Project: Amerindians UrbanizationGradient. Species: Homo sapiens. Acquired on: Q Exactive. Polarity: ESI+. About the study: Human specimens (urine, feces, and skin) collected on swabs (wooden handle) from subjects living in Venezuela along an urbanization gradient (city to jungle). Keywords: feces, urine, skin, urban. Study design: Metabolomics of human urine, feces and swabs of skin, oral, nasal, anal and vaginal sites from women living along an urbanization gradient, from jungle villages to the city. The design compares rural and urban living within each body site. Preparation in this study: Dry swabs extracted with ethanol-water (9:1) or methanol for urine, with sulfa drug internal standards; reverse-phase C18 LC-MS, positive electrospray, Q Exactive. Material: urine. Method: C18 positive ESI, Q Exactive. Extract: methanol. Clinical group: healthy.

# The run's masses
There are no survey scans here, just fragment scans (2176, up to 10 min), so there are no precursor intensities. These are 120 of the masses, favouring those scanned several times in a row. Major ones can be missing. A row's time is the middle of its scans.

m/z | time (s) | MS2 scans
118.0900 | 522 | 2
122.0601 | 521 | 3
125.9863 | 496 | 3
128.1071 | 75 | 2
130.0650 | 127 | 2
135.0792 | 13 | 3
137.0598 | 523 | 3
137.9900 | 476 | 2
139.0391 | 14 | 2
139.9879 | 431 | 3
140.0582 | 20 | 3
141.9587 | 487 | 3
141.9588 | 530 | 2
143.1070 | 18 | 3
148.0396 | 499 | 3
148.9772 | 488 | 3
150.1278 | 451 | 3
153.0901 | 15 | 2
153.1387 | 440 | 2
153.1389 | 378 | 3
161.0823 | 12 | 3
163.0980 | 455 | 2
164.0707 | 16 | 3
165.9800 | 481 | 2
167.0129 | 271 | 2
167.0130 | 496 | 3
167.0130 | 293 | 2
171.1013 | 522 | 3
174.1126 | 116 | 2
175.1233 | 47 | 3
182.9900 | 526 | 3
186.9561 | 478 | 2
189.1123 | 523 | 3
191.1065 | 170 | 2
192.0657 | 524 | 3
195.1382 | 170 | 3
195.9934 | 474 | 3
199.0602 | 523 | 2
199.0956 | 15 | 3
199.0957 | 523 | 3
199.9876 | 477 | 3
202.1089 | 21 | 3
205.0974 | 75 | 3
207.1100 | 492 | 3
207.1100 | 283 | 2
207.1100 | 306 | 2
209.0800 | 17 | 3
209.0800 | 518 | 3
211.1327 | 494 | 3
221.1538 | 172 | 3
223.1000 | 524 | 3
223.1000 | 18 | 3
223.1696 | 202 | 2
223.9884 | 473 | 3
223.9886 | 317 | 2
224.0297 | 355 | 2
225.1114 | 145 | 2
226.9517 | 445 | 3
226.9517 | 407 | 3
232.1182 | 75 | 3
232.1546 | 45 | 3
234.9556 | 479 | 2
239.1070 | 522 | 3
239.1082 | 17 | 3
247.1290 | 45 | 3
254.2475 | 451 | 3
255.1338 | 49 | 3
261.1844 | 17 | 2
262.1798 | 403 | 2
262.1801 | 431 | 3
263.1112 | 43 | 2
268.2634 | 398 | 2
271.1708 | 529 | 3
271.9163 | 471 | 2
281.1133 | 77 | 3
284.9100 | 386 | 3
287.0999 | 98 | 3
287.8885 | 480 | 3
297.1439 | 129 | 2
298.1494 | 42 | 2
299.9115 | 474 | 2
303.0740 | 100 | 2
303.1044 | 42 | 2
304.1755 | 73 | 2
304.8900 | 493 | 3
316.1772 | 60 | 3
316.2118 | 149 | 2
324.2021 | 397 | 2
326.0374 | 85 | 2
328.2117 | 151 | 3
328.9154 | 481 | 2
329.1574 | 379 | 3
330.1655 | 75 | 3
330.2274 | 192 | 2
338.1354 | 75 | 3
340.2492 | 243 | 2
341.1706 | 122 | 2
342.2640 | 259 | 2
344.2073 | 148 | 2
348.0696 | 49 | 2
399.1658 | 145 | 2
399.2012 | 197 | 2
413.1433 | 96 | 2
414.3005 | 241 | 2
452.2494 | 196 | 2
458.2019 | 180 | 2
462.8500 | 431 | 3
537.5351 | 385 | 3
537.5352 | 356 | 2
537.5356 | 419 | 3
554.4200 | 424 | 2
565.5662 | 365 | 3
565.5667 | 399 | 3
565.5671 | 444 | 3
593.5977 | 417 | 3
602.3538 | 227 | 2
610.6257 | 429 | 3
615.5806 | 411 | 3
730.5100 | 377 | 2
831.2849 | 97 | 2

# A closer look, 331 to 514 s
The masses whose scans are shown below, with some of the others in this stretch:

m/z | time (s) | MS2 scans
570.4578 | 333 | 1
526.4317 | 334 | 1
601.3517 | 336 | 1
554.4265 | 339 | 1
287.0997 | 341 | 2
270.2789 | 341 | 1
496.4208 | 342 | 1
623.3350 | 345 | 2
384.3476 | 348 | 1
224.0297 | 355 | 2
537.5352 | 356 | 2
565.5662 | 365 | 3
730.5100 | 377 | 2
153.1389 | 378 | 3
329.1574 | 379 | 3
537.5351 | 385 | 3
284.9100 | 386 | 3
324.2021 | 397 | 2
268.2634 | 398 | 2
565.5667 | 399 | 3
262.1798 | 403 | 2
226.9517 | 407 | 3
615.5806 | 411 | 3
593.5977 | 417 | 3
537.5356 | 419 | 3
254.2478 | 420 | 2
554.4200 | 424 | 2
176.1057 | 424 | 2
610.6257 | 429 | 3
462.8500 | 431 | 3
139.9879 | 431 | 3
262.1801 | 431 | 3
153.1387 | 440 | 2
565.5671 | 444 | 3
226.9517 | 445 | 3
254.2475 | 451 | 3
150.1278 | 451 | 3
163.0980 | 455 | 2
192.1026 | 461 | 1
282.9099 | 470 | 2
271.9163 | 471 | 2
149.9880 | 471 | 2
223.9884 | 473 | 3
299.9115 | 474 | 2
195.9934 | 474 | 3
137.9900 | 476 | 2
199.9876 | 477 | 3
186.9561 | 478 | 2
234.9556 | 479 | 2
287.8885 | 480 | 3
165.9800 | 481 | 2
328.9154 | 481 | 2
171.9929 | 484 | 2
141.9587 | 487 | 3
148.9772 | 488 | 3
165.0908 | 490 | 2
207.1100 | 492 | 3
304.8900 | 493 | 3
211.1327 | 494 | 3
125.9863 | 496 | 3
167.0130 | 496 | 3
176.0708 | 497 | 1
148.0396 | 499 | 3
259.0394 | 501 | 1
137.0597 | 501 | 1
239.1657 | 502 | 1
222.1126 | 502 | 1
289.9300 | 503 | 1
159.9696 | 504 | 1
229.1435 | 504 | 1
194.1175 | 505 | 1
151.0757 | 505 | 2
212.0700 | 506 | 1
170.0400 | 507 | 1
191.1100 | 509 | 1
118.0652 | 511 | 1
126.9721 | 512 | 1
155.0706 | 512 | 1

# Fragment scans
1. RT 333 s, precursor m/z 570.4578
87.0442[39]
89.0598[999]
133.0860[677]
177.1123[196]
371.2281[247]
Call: C29H64NO9+; most likely C29H60O9 as [M+NH4]+. No structure assigned. (p = 0.96). Likely class: Organooxygen compounds.
Ranked candidates for C29H60O9 [M+NH4]+:
- CCCCCCCCCCCC(C)OCCOCCOCCOCCOCCOCCOCCOCCO, p=26%
- CCCCCCCCCCCCCOCCOCCOCCOCCOCCOCCOCCOCCO, p=14%
- CCCCCCCCCCC(CC)OCCOCCOCCOCCOCCOCCOCCOCCO (in silico), p=4%
- CCCCCCC(CCCCCC)OCCOCCOCCOCCOCCOCCOCCOCCO (in silico), p=3%
- none of these, p=53%

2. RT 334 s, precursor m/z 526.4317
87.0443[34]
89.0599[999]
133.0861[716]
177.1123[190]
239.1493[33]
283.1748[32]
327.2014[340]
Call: C27H60NO8+; most likely C27H56O8 as [M+NH4]+. No structure assigned. (p = 0.99). Likely class: Organooxygen compounds.
Ranked candidates for C27H56O8 [M+NH4]+:
- CCCCCCCCCCCCCOCCOCCOCCOCCOCCOCCOCCO, p=19%
- CCCCCCCCCCCC(C)OCCOCCOCCOCCOCCOCCOCCO (in silico), p=10%
- none of these, p=71%

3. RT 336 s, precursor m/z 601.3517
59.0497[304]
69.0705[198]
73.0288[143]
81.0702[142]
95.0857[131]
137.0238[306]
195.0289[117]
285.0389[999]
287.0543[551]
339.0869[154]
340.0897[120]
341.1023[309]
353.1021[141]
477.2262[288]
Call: C38H49O6+; most likely C38H48O6 as [M+H]+. No structure assigned. (p = 0.91) Likely class: Benzopyrans. Another ion of the same compound would help confirm this.

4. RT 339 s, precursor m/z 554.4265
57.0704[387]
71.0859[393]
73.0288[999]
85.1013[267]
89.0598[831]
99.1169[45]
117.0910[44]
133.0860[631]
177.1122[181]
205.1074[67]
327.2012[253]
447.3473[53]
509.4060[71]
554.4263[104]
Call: C28H60NO9+; most likely C28H56O9 as [M+NH4]+. No structure assigned. (p = 0.97).
Ranked candidates for C28H56O9 [M+NH4]+:
- CCCCCCCCCCCCCC(=O)OCCOCCOCCOCCOCCOCCOCCO, p=15%
- none of these, p=85%

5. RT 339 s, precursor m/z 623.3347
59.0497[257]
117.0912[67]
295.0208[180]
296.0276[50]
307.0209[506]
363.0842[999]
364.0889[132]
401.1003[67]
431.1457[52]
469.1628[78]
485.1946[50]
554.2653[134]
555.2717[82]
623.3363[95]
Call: C38H48NaO6+; most likely C38H48O6 as [M+Na]+. No structure assigned. (p = 0.97). Likely class: Benzopyrans.
Ranked candidates for C38H48O6 [M+Na]+:
- CC(C)=CCCC1(C)C(CC=C(C)C)CC2(CC=C(C)C)C(=O)c3c(oc4c(O)c(O)ccc4c3=O)C1(CC=C(C)C)C2=O, p=15%
- C=C(C)C(CC=C(C)C)CC12CC(CC=C(C)C)C(C)(C)C(CC=C(C)C)(C1=O)c1oc3cc(O)c(O)cc3c(=O)c1C2=O, p=9%
- none of these, p=76%

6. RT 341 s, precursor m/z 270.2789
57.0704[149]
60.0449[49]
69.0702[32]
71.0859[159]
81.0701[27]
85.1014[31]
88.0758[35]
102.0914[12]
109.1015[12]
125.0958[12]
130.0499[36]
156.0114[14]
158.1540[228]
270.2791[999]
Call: C17H36NO+; most likely C17H35NO as [M+H]+. No structure assigned. (p = 0.92).
Ranked candidates for C17H35NO [M+H]+:
- N,N-bis(2-ethylhexyl)formamide, CCCCC(CC)CN(C=O)CC(CC)CCCC, p=28%
- N,N-dioctylformamide, CCCCCCCCN(C=O)CCCCCCCC, p=6%
- N-octylnonanamide, CCCCCCCCNC(=O)CCCCCCCC, p=4%
- none of these, p=62%

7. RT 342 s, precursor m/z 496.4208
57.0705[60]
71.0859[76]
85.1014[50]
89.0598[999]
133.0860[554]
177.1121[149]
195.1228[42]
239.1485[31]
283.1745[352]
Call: C26H58NO7+; most likely C26H54O7 as [M+NH4]+. No structure assigned. (p = 0.91) Likely class: Organooxygen compounds.

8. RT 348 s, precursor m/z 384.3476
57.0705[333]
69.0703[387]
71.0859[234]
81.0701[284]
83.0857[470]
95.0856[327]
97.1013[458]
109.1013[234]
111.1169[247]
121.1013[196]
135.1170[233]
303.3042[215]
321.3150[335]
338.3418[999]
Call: C23H46NO3+; most likely C23H45NO3 as [M+H]+. No structure assigned. (p = 0.98)

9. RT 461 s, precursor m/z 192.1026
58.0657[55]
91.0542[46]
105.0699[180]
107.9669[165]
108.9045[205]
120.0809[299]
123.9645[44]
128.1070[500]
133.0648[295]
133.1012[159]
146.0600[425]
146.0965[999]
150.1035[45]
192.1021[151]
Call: Composition C11H14NO2+; not identified further. (p = 1.00)

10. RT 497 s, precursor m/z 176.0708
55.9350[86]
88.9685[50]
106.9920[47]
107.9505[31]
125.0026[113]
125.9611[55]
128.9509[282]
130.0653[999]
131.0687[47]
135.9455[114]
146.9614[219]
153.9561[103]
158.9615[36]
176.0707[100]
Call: [M+H]+ of C10H9NO2: Indole-3-acetic acid, O=C(O)Cc1c[nH]c2ccccc12. (p = 0.90). Likely class: Indoles and derivatives.
Ranked candidates for C10H9NO2 [M+H]+:
- Indole-3-acetic acid, O=C(O)Cc1c[nH]c2ccccc12, p=90%
- none of these, p=10%

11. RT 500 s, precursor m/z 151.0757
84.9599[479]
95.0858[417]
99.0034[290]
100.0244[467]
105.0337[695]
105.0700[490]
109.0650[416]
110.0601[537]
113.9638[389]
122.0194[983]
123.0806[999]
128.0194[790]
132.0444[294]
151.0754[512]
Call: Composition C9H11O2+; not identified further. May be an in-source fragment.

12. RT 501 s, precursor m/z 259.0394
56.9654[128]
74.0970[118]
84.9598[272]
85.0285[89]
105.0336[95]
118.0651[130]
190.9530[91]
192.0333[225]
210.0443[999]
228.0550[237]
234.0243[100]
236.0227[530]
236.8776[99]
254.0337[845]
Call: Likely metal adduct ion. (p = 0.66)

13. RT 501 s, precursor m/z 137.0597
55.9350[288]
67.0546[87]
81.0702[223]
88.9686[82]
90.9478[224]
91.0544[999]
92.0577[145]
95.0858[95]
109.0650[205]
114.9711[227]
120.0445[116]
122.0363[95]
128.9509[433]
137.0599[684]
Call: C8H9O2+; most likely C8H8O2 as [M+H]+. No structure assigned.

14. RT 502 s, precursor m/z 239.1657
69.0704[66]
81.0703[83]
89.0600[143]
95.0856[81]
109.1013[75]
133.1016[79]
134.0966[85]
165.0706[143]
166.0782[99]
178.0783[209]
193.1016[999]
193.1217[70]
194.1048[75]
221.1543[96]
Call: Composition C14H23O3+; not identified further. Some main peaks are unassigned, so the spectrum may be mixed.

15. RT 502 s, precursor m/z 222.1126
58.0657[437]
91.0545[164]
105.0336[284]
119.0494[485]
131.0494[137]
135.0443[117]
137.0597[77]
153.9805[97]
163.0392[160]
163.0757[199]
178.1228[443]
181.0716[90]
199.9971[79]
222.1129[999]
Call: C12H16NO3+; most likely C12H16NO3 as [M]+. No structure assigned. (p = 0.75).
Ranked candidates for C12H16NO3 [M]+:
- C[N+](C)(C)C(C(=O)O)C(=O)c1ccccc1 (in silico), p=17%
- none of these, p=83%

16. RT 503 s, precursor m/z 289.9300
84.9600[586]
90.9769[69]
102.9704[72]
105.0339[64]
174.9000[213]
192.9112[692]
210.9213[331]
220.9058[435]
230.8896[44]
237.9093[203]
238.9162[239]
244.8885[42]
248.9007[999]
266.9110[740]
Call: Likely inorganic or metal-containing ion. (p = 0.80)

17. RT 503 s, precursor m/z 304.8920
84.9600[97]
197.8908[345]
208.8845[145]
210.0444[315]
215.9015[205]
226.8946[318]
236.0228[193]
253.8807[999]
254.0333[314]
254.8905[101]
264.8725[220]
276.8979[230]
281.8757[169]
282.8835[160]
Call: Likely inorganic or metal-containing ion. (p = 0.80)

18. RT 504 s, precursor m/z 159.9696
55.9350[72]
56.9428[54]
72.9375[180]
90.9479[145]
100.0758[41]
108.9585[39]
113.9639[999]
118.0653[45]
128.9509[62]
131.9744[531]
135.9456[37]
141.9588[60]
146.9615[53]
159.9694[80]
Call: Likely inorganic or metal-containing ion. (p = 0.80)

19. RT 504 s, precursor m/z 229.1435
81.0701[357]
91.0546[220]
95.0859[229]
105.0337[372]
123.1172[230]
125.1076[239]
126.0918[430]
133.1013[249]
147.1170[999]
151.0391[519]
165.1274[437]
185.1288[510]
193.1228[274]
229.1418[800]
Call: Neutral losses: 2 H2O to 193.1228, CH2O2 + H2O to 165.1274. Low-mass fragments fit 125.1076 C7H13N2+, 123.1172 C9H15+, 95.0859 C7H11+, 81.0701 C6H9+.

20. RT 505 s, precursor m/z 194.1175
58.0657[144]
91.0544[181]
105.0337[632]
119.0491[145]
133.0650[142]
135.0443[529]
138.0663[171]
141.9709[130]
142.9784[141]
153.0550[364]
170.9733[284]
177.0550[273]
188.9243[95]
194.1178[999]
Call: Best ion formula, uncertain: C11H16NO2+. (p = 0.57)

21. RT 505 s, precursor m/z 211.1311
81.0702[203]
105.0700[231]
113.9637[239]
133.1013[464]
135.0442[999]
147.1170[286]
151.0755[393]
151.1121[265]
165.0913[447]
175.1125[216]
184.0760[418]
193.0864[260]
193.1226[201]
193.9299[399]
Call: Low-mass fragments fit 147.1170 C11H15+, 133.1013 C10H13+, 105.0700 C8H9+.

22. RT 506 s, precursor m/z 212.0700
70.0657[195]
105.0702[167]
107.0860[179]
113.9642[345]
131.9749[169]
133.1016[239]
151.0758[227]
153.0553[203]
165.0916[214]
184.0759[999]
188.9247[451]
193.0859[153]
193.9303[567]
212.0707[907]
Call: Neutral losses: CO to 184.0759. Low-mass fragments fit 153.0553 C8H9O3+, 133.1016 C10H13+, 105.0702 C8H9+, 70.0657 C4H8N+.

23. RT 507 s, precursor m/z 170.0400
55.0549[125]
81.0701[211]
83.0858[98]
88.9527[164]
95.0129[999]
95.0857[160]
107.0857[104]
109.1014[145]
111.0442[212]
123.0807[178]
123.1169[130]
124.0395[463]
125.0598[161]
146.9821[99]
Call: Low-mass fragments fit 125.0598 C7H9O2+, 111.0442 C6H7O2+, 95.0129 C5H3O2+, 55.0549 C4H7+.

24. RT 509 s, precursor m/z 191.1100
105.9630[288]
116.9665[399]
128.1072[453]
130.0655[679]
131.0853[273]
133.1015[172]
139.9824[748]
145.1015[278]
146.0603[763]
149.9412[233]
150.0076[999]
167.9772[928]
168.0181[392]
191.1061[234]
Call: Low-mass fragments fit 128.1072 C7H14NO+.

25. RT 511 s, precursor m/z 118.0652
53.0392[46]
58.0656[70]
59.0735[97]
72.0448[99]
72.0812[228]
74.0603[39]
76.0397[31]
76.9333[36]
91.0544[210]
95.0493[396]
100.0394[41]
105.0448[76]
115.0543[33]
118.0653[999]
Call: Composition C8H8N+; not identified further.

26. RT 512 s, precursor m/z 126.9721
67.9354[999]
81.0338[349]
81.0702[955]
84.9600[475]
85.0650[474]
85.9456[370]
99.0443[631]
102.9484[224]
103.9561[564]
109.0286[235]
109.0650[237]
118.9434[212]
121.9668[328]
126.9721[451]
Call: Reads as chromium adduct ion (CrC2H5NO2+). (p = 0.77)

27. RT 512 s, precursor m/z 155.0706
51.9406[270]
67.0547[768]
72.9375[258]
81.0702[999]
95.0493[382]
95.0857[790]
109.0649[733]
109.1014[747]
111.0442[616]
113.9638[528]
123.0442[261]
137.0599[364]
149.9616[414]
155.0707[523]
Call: Neutral losses: H2O to 137.0599, CH2O2 to 109.0649, C2H4O2 to 95.0493, C2H2O3 to 81.0702. Low-mass fragments fit 111.0442 C6H7O2+, 109.0649 C7H9O+, 95.0857 C7H11+, 81.0702 C6H9+, 67.0547 C5H7+.

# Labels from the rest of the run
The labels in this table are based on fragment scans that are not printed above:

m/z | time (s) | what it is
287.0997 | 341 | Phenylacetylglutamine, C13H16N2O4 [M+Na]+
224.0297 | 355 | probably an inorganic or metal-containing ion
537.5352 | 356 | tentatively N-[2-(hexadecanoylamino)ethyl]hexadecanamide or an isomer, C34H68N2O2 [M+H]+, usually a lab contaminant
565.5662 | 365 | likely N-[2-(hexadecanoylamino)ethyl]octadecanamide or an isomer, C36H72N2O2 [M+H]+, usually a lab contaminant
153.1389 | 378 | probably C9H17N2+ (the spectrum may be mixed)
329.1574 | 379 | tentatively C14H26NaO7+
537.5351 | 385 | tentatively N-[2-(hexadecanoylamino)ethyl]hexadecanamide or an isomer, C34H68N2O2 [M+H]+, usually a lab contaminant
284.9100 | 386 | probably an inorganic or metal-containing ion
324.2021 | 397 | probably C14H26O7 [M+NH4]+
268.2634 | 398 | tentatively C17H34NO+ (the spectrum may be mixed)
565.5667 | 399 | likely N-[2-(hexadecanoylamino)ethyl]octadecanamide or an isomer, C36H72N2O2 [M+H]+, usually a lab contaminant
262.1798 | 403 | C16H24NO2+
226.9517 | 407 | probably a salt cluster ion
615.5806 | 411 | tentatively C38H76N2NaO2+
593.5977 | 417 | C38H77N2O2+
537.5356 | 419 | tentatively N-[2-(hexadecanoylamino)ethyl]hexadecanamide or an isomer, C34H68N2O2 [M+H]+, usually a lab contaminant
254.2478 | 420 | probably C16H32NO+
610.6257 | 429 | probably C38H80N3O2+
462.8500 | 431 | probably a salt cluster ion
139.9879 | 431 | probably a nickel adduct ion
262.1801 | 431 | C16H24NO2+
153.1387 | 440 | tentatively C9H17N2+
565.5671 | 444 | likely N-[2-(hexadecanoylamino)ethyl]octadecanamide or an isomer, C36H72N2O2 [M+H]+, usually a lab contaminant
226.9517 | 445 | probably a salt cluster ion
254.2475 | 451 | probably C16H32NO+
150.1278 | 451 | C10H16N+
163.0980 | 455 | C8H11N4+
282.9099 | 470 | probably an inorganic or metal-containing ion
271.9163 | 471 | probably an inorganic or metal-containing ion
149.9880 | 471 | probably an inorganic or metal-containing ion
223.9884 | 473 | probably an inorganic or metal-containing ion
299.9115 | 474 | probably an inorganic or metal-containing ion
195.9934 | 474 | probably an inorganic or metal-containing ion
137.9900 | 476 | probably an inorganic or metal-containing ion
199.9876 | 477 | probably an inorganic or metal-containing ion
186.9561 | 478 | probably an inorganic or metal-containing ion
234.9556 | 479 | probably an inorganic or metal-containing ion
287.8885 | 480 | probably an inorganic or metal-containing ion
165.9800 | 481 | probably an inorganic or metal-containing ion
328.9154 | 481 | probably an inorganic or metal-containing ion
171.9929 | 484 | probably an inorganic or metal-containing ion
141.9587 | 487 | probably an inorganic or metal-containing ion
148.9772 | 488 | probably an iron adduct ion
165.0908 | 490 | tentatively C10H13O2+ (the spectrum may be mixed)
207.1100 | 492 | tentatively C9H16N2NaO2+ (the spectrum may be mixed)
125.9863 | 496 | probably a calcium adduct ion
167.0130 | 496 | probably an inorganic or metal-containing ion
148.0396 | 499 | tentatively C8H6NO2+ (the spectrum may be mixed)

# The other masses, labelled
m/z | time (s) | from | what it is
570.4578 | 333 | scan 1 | probably C29H60O9 [M+NH4]+, in a PEG-type series, so probably a contaminant
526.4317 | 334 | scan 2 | probably C27H56O8 [M+NH4]+, in a PEG-type series, so probably a contaminant
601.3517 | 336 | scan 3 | probably C38H48O6 [M+H]+
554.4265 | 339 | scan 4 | probably C28H56O9 [M+NH4]+
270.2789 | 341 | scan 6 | probably C17H35NO [M+H]+
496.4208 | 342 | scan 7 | probably C26H54O7 [M+NH4]+, in a PEG-type series, so probably a contaminant
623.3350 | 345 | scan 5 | probably C38H48O6 [M+Na]+
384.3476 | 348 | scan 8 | probably C23H45NO3 [M+H]+
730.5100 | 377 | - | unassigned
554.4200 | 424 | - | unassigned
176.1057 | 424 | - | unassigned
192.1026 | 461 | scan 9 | C11H14NO2+
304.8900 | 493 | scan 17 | probably an inorganic or metal-containing ion
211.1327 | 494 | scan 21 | unassigned
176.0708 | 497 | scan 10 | Indole-3-acetic acid, C10H9NO2 [M+H]+
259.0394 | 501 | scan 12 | probably a metal adduct ion
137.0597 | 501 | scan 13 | probably C8H8O2 [M+H]+
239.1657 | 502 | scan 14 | probably C14H23O3+ (the spectrum may be mixed)
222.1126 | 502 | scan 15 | probably C12H16NO3 [M]+
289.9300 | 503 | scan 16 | probably an inorganic or metal-containing ion
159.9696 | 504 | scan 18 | probably an inorganic or metal-containing ion
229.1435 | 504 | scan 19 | unassigned
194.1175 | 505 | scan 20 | tentatively C11H16NO2+
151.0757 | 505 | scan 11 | probably C9H11O2+
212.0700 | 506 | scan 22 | unassigned
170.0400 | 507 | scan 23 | unassigned
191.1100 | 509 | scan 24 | unassigned
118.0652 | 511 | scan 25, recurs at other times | probably C8H8N+ (perhaps background, or a peak's tail)
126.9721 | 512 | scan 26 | probably a chromium adduct ion
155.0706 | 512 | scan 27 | unassigned